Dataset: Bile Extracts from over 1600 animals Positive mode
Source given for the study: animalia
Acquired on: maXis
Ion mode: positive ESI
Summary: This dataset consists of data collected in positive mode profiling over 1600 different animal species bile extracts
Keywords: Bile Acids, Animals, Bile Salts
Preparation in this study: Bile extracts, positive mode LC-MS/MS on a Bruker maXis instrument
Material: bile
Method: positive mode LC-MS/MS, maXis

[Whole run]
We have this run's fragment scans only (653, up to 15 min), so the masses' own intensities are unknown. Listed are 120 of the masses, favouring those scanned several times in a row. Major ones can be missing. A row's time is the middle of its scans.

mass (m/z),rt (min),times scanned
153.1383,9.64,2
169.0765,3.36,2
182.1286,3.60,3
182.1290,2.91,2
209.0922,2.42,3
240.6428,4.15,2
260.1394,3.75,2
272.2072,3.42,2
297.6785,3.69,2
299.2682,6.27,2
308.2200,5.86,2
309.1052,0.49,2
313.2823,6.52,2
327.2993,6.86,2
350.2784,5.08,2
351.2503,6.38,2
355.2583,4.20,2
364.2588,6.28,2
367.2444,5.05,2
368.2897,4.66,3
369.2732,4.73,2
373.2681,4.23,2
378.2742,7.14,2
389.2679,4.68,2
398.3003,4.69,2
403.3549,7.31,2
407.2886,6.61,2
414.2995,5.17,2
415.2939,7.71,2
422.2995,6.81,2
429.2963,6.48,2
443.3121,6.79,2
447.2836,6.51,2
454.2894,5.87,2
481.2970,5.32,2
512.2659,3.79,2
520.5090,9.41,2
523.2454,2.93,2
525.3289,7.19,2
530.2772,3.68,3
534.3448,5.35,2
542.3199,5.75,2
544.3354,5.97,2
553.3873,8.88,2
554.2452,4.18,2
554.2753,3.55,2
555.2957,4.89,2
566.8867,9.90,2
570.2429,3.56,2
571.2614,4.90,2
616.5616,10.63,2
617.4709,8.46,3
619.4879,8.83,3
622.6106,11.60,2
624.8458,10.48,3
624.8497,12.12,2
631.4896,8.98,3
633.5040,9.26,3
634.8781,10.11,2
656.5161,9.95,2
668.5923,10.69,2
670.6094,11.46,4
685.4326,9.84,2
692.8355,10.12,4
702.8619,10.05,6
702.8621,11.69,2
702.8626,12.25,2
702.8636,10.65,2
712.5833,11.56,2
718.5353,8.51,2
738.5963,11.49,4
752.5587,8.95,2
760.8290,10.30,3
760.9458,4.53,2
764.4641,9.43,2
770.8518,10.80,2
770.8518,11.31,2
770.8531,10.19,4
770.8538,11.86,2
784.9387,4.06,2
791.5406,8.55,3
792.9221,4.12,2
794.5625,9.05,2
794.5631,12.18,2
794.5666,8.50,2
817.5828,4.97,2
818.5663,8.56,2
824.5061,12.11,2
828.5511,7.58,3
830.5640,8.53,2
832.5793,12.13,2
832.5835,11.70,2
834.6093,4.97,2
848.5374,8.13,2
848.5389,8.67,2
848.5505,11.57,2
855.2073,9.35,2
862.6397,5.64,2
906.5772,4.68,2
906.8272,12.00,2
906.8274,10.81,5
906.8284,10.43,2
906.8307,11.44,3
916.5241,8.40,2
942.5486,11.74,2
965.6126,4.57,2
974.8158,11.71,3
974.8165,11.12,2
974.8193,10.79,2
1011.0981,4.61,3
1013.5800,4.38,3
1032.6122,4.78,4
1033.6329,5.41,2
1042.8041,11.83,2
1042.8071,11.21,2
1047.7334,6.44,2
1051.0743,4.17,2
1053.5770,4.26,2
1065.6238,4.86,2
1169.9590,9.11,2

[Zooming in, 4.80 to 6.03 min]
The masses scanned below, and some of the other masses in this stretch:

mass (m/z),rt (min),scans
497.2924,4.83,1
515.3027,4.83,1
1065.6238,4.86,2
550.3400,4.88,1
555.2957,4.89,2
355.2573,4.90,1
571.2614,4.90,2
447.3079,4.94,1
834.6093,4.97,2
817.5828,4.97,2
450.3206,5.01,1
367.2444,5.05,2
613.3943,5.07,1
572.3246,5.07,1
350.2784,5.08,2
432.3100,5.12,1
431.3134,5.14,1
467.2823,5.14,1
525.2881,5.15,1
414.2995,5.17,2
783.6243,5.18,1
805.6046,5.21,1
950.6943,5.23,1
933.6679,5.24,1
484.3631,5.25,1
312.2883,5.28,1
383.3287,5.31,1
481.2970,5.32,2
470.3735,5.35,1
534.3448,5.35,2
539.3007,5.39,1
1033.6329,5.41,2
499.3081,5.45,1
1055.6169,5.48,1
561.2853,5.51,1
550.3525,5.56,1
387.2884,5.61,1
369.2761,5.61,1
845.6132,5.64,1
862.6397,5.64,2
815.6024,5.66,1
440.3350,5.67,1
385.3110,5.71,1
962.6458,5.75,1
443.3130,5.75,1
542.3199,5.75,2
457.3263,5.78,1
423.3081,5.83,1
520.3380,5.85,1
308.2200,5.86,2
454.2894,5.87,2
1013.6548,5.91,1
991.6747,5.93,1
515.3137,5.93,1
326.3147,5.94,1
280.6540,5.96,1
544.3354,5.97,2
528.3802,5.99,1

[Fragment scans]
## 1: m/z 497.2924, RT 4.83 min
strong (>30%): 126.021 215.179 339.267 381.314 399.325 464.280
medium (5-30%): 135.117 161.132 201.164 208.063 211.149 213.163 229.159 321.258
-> Composition C27H45O6S+; not identified further. Class: Steroids and steroid derivatives.
Peak assignments: 399.325 = C27H43O2+ | 381.314 = C24H45OS+ | 339.267 = C24H35O+ | 229.159 = C16H21O+ | 215.179 = C16H23+ | 213.163 = C16H21+ | 201.164 = C15H21+ | 161.132 = C12H17+ | 135.117 = C10H15+

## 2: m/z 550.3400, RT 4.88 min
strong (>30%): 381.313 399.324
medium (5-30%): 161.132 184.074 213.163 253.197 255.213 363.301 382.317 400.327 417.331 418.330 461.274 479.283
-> Composition C27H52NO8S+; not identified further.

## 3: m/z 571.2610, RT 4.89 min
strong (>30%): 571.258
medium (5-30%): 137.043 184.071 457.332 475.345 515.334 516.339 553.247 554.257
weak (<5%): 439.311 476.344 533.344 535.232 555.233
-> Precursor loses H2O to 553.247.

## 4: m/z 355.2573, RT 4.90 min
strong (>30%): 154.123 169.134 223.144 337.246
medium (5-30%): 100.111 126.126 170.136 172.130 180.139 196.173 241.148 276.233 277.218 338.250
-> Best ion formula, uncertain: C19H35N2O4+.
Peak assignments: 337.246 = C19H33N2O3+ | 277.218 = C18H29O2+ | 276.233 = C18H30NO+ | 223.144 = C12H19N2O2+ | 180.139 = C11H18NO+ | 169.134 = C9H17N2O+ | 154.123 = C9H16NO+ | 100.111 = C6H14N+

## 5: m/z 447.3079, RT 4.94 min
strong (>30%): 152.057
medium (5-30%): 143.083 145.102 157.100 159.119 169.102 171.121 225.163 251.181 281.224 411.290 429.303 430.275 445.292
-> Best ion formula, uncertain: C27H43O5+. Much of the strong signal is not assigned to this ion.

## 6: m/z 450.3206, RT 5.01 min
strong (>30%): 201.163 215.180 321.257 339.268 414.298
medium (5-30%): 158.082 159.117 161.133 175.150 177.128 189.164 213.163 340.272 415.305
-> Likely Glycoursodeoxycholic acid, CC(CCC(=O)NCC(=O)O)C1CCC2C3C(O)CC4CC(O)CCC4(C)C3CCC12C (C26H43NO5, [M+H]+). Class: Steroids and steroid derivatives.
Peak assignments: 414.298 = C26H40NO3+ | 339.268 = C24H35O+ | 321.257 = C24H33+ | 215.180 = C16H23+ | 213.163 = C16H21+ | 201.163 = C15H21+ | 189.164 = C14H21+ | 177.128 = C12H17O+ | 175.150 = C13H19+ | 161.133 = C12H17+ | 159.117 = C12H15+ | 158.082 = C7H12NO3+ from *C(C)CCC(=O)NCC(=O)O
Possible structures for C26H43NO5 [M+H]+ (probability): 0.84 Glycoursodeoxycholic acid, CC(CCC(=O)NCC(=O)O)C1CCC2C3C(O)CC4CC(O)CCC4(C)C3CCC12C | 0.03 glycodeoxycholic acid, CC(CCC(=O)NCC(=O)O)C1CCC2C3CCC4CC(O)CCC4(C)C3CC(O)C12C | 0.13 something else

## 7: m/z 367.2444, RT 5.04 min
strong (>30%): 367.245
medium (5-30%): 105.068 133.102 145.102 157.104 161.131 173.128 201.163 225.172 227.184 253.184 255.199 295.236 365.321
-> Best ion formula, uncertain: C19H36NaO5+. Another ion of the same compound would help confirm this.

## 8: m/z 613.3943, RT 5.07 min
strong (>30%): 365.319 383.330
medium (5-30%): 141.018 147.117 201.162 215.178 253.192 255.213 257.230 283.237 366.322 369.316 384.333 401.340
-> Likely formula C33H56O10 ([M+H]+, ion C33H57O10+). Class: Steroids and steroid derivatives.
Peak assignments: 401.340 = C27H45O2+ | 383.330 = C27H43O+ | 369.316 = C26H41O+ | 255.213 = C19H27+ | 253.192 = C19H25+ | 215.178 = C16H23+ | 201.162 = C15H21+ | 147.117 = C11H15+ | 141.018 = C6H5O4+
Possible structures for C33H56O10 [M+H]+ (probability): 0.45 cholestane-3,7,12,25-tetrol-3-glucuronide, CC(CCCC(C)(C)O)C1CCC2C3C(O)CC4CC(OC5OC(C(=O)O)C(O)C(O)C5O)CCC4(C)C3CC(O)C12C | 0.06 CC(C)CC(CC(C)C1CCC2C3C(O)CC4CC(O)CCC4(C)C3CC(O)C12C)OC1OC(C(=O)O)C(O)C(O)C1O | 0.49 something else

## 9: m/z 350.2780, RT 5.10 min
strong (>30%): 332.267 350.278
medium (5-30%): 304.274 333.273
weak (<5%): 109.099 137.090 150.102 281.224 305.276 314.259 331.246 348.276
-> Likely formula C20H35N3O2 ([M+H]+, ion C20H36N3O2+).
Peak assignments: 350.278 = precursor | 332.267 = C20H34N3O+ | 304.274 = C19H34N3+ | 150.102 = C8H12N3+

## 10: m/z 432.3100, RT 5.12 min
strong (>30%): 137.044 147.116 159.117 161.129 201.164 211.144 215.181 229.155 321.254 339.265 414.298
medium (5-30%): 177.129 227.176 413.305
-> Composition C26H42NO4+; not identified further.
Peak assignments: 414.298 = C26H40NO3+ | 339.265 = C24H35O+ | 321.254 = C24H33+ | 215.181 = C16H23+ | 201.164 = C15H21+ | 177.129 = C12H17O+ | 159.117 = C12H15+ | 147.116 = C11H15+

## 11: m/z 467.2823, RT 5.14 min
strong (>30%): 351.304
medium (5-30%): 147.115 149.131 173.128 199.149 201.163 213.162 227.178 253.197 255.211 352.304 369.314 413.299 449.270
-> Composition C26H43O5S+; not identified further. This scan alone may not settle the call.
Peak assignments: 449.270 = C26H41O4S+ | 369.314 = C26H41O+ | 351.304 = C23H43S+ | 255.211 = C19H27+ | 227.178 = C17H23+ | 213.162 = C16H21+ | 201.163 = C15H21+ | 149.131 = C11H17+ | 147.115 = C11H15+

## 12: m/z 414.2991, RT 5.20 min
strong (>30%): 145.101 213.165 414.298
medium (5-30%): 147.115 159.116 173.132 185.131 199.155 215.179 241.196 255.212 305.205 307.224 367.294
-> Best ion formula, uncertain: C26H40NO3+.
Peak assignments: 414.298 = precursor | 307.224 = C19H31O3+ | 255.212 = C19H27+ | 241.196 = C18H25+ | 215.179 = C16H23+ | 213.165 = C16H21+ | 185.131 = C14H17+ | 173.132 = C13H17+ | 159.116 = C12H15+ | 147.115 = C11H15+ | 145.101 = C11H13+

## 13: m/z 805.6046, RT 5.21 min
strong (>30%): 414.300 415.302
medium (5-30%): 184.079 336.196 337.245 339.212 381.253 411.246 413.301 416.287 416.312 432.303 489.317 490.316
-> Best ion formula, uncertain: C48H82N2NaO6+. Another ion of the same compound would help confirm this.

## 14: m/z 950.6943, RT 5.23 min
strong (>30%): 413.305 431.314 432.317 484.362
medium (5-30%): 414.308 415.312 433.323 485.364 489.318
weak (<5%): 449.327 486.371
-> Likely formula C27H46O6 ([2M+NH4]+, ion C54H96NO12+). Class: Steroids and steroid derivatives. Another ion of the same compound would help confirm this.
Peak assignments: 486.371 = C34H48NO+ | 449.327 = C27H45O5+ | 431.314 = C27H43O4+ | 413.305 = C27H41O3+

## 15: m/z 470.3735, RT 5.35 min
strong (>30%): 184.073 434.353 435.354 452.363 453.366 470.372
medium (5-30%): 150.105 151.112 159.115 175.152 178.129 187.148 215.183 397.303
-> Precursor loses H2O to 452.363, 2 H2O to 434.353.

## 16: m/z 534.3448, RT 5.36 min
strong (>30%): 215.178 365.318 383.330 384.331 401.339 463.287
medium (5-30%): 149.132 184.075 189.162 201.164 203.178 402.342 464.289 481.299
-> Composition C27H52NO7S+; not identified further. Class: Steroids and steroid derivatives.
Peak assignments: 481.299 = C27H45O5S+ | 463.287 = C27H43O4S+ | 384.331 = C23H46NOS+ | 383.330 = C24H47OS+ | 215.178 = C16H23+ | 203.178 = C15H23+ | 201.164 = C15H21+ | 189.162 = C14H21+ | 149.132 = C11H17+

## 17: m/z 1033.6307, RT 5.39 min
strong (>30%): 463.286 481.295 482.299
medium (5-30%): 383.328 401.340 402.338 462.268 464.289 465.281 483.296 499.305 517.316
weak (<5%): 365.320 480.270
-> Best ion formula, uncertain: C54H97O14S2+. Class: Steroids and steroid derivatives.
Peak assignments: 383.328 = C27H43O+

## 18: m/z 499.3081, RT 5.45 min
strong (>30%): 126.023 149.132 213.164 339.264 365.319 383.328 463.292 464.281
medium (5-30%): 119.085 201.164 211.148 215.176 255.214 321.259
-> Best ion formula, uncertain: C27H47O6S+. This scan alone may not settle the call.
Peak assignments: 463.292 = C27H43O4S+ | 365.319 = C24H45S+ | 339.264 = C24H35O+ | 255.214 = C16H31S+ | 213.164 = C16H21+ | 211.148 = C16H19+ | 201.164 = C15H21+ | 149.132 = C11H17+ | 119.085 = C9H11+

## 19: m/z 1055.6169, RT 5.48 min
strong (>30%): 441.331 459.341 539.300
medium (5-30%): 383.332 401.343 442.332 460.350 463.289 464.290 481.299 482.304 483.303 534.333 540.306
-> Best ion formula, uncertain: C54H96NaO14S2+.

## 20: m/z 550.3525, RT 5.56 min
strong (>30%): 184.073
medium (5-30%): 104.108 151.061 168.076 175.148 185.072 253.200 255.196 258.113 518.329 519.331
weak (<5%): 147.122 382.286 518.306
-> Best ion formula, uncertain: C27H53NO8P+. This scan alone may not settle the call.
Peak assignments: 518.329 = C26H49NO7P+ | 255.196 = C15H27O3+ | 175.148 = C13H19+ | 151.061 = C5H11O5+ | 104.108 = C5H14NO+

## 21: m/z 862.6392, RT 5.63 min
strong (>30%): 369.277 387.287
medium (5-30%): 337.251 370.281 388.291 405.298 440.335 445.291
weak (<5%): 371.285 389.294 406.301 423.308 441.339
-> Composition C50H88NO10+; not identified further. Another ion of the same compound would help confirm this.
Peak assignments: 405.298 = C25H41O4+ | 387.287 = C25H39O3+ | 369.277 = C25H37O2+ | 337.251 = C24H33O+

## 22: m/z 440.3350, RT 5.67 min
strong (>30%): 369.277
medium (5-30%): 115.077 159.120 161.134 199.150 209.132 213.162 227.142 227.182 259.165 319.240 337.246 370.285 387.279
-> [M+NH4]+ of C25H42O5; probably Cholic Acid, Methyl Ester, COC(=O)CCC(C)C1CCC2C3C(O)CC4CC(O)CCC4(C)C3CC(O)C12C or a near isomer. Class: Steroids and steroid derivatives.
Peak assignments: 369.277 = C25H37O2+ | 227.182 = C17H23+ | 227.142 = C16H19O+ | 213.162 = C16H21+ | 209.132 = C16H17+ | 199.150 = C15H19+ | 161.134 = C12H17+ | 115.077 = C6H11O2+
Possible structures for C25H42O5 [M+NH4]+ (probability): 0.08 Cholic Acid, Methyl Ester, COC(=O)CCC(C)C1CCC2C3C(O)CC4CC(O)CCC4(C)C3CC(O)C12C | 0.06 COC(=O)CCC(C)C1CC(O)C2C3C(O)CC4CC(O)CCC4(C)C3CCC12C | 0.86 something else

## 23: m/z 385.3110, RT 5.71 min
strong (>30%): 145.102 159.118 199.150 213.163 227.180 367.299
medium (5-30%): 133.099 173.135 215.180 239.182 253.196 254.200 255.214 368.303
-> Composition C26H41O2+; not identified further. Class: Steroids and steroid derivatives.
Peak assignments: 367.299 = C26H39O+ | 253.196 = C19H25+ | 239.182 = C18H23+ | 227.180 = C17H23+ | 215.180 = C16H23+ | 213.163 = C16H21+ | 199.150 = C15H19+ | 159.118 = C12H15+ | 145.102 = C11H13+

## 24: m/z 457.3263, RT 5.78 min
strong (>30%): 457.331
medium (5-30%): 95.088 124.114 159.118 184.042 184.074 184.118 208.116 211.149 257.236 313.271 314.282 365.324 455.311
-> No annotation.

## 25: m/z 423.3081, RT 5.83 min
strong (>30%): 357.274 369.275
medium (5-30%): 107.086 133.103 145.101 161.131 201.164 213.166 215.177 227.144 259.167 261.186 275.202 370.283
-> Likely formula C25H42O5 ([M+H]+, ion C25H43O5+). Class: Steroids and steroid derivatives.
Peak assignments: 369.275 = C25H37O2+ | 275.202 = C18H27O2+ | 261.186 = C17H25O2+ | 227.144 = C16H19O+ | 215.177 = C16H23+ | 213.166 = C16H21+ | 201.164 = C15H21+ | 161.131 = C12H17+ | 145.101 = C11H13+ | 107.086 = C8H11+

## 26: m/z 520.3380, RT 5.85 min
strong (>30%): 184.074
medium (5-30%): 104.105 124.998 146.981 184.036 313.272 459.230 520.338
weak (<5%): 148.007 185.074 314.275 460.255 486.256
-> Tentatively the lipid LPC 18:2 (C26H50NO7P, [M+H]+).
Peak assignments: 520.338 = precursor | 313.272 = C19H37O3+ | 184.036 = C4H11NO5P+ | 124.998 = C2H6O4P+ | 104.105 = C5H14NO+

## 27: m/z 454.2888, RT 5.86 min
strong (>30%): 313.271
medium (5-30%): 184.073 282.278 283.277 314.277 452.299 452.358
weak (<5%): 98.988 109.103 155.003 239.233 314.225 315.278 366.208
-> Composition C21H45NO7P+; not identified further. Class: Glycerophospholipids. This scan alone may not settle the call.
Peak assignments: 313.271 = C19H37O3+ | 282.278 = C18H36NO+

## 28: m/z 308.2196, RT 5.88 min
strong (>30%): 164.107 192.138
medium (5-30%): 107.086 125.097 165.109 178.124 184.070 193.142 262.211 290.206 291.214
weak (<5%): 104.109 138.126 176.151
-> Candidate ion formulas, none certain: C18H30NO3+ 0.95. Assuming C18H30NO3+: assigned product ions: 192.138 C12H18NO+, 178.124 C11H16NO+, 164.107 C10H14NO+, 125.097 C8H13O+, 107.086 C8H11+.

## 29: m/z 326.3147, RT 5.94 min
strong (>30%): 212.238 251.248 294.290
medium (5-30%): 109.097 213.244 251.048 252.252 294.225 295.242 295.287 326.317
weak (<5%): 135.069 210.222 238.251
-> Precursor loses CH4O to 294.290. Candidate ion formulas, none certain: C19H40N3O+ 0.33.

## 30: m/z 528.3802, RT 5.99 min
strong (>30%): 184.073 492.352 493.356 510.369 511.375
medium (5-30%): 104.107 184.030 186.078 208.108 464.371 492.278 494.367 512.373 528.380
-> Precursor loses H2O to 510.369. By mass alone: 104.107 C5H14NO+.

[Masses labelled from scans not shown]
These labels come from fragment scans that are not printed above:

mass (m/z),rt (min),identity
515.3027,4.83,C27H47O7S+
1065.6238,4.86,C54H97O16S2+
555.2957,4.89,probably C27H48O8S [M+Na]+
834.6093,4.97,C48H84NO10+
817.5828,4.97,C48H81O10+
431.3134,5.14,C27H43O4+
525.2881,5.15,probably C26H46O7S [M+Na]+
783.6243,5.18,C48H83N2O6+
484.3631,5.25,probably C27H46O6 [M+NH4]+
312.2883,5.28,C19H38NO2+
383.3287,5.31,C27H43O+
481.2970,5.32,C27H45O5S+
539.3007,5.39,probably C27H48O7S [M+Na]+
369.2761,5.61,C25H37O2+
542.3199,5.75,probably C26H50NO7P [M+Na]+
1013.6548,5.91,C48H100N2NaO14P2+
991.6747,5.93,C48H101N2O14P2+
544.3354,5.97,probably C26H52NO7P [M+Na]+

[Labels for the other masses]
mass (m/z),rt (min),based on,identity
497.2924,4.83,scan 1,C27H45O6S+
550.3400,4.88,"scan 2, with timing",probably [M+NH4]+ of the molecule that gives 555.2957 (C27H48O8S)
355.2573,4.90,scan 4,tentatively C19H35N2O4+
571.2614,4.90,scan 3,no label
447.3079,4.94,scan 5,tentatively C27H43O5+ (the spectrum may be mixed)
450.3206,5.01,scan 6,"likely Glycoursodeoxycholic acid, C26H43NO5 [M+H]+"
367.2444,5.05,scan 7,tentatively C19H36NaO5+
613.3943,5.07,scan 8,probably C33H56O10 [M+H]+
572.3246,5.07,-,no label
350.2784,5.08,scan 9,probably C20H35N3O2 [M+H]+
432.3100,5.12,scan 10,C26H42NO4+
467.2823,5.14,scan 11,probably C26H43O5S+
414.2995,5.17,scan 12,tentatively C26H40NO3+
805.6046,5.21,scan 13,tentatively C48H82N2NaO6+
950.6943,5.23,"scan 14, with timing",probably [2M+NH4]+ of the molecule that gives 484.3631 (C27H46O6)
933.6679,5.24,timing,probably [2M+H]+ of the molecule that gives 484.3631 (C27H46O6)
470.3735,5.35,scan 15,no label
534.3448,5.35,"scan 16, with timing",probably [M+NH4]+ of the molecule that gives 539.3007 (C27H48O7S)
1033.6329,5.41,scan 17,tentatively C54H97O14S2+
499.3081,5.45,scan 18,tentatively C27H47O6S+
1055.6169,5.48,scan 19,tentatively C54H96NaO14S2+
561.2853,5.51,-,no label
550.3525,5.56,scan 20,tentatively C27H53NO8P+
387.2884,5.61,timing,"probably [M+H-2H2O]+ of the molecule that gives 440.3350 (likely Cholic Acid, Methyl Ester or an isomer)"
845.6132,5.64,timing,"probably [2M+H]+ of the molecule that gives 440.3350 (likely Cholic Acid, Methyl Ester or an isomer)"
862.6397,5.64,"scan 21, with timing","probably [2M+NH4]+ of the molecule that gives 440.3350 (likely Cholic Acid, Methyl Ester or an isomer)"
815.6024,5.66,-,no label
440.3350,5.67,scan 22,"likely Cholic Acid, Methyl Ester or an isomer, C25H42O5 [M+NH4]+"
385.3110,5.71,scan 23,C26H41O2+
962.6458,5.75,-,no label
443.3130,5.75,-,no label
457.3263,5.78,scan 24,no label
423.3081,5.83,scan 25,probably C25H42O5 [M+H]+
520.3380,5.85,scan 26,"tentatively LPC 18:2, C26H50NO7P [M+H]+"
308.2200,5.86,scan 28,no label
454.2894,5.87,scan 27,probably C21H45NO7P+
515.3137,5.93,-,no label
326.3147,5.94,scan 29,no label
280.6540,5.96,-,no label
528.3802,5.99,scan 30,no label

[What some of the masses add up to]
- At 4.89 min, 2 masses probably come from one molecule, C27H48O8S: 555.2957 [M+Na]+ and 550.3400 [M+NH4]+.
- At 5.25 min, 3 masses probably come from one molecule, C27H46O6: 484.3631 [M+NH4]+, 933.6679 [2M+H]+ and 950.6943 [2M+NH4]+.
- At 5.39 min, 2 masses probably come from one molecule, C27H48O7S: 539.3007 [M+Na]+ and 534.3448 [M+NH4]+.
- At 5.67 min, 4 masses probably come from one molecule, likely Cholic Acid, Methyl Ester or an isomer (C25H42O5): 440.3350 [M+NH4]+, 387.2884 [M+H-2H2O]+, 845.6132 [2M+H]+ and 862.6397 [2M+NH4]+.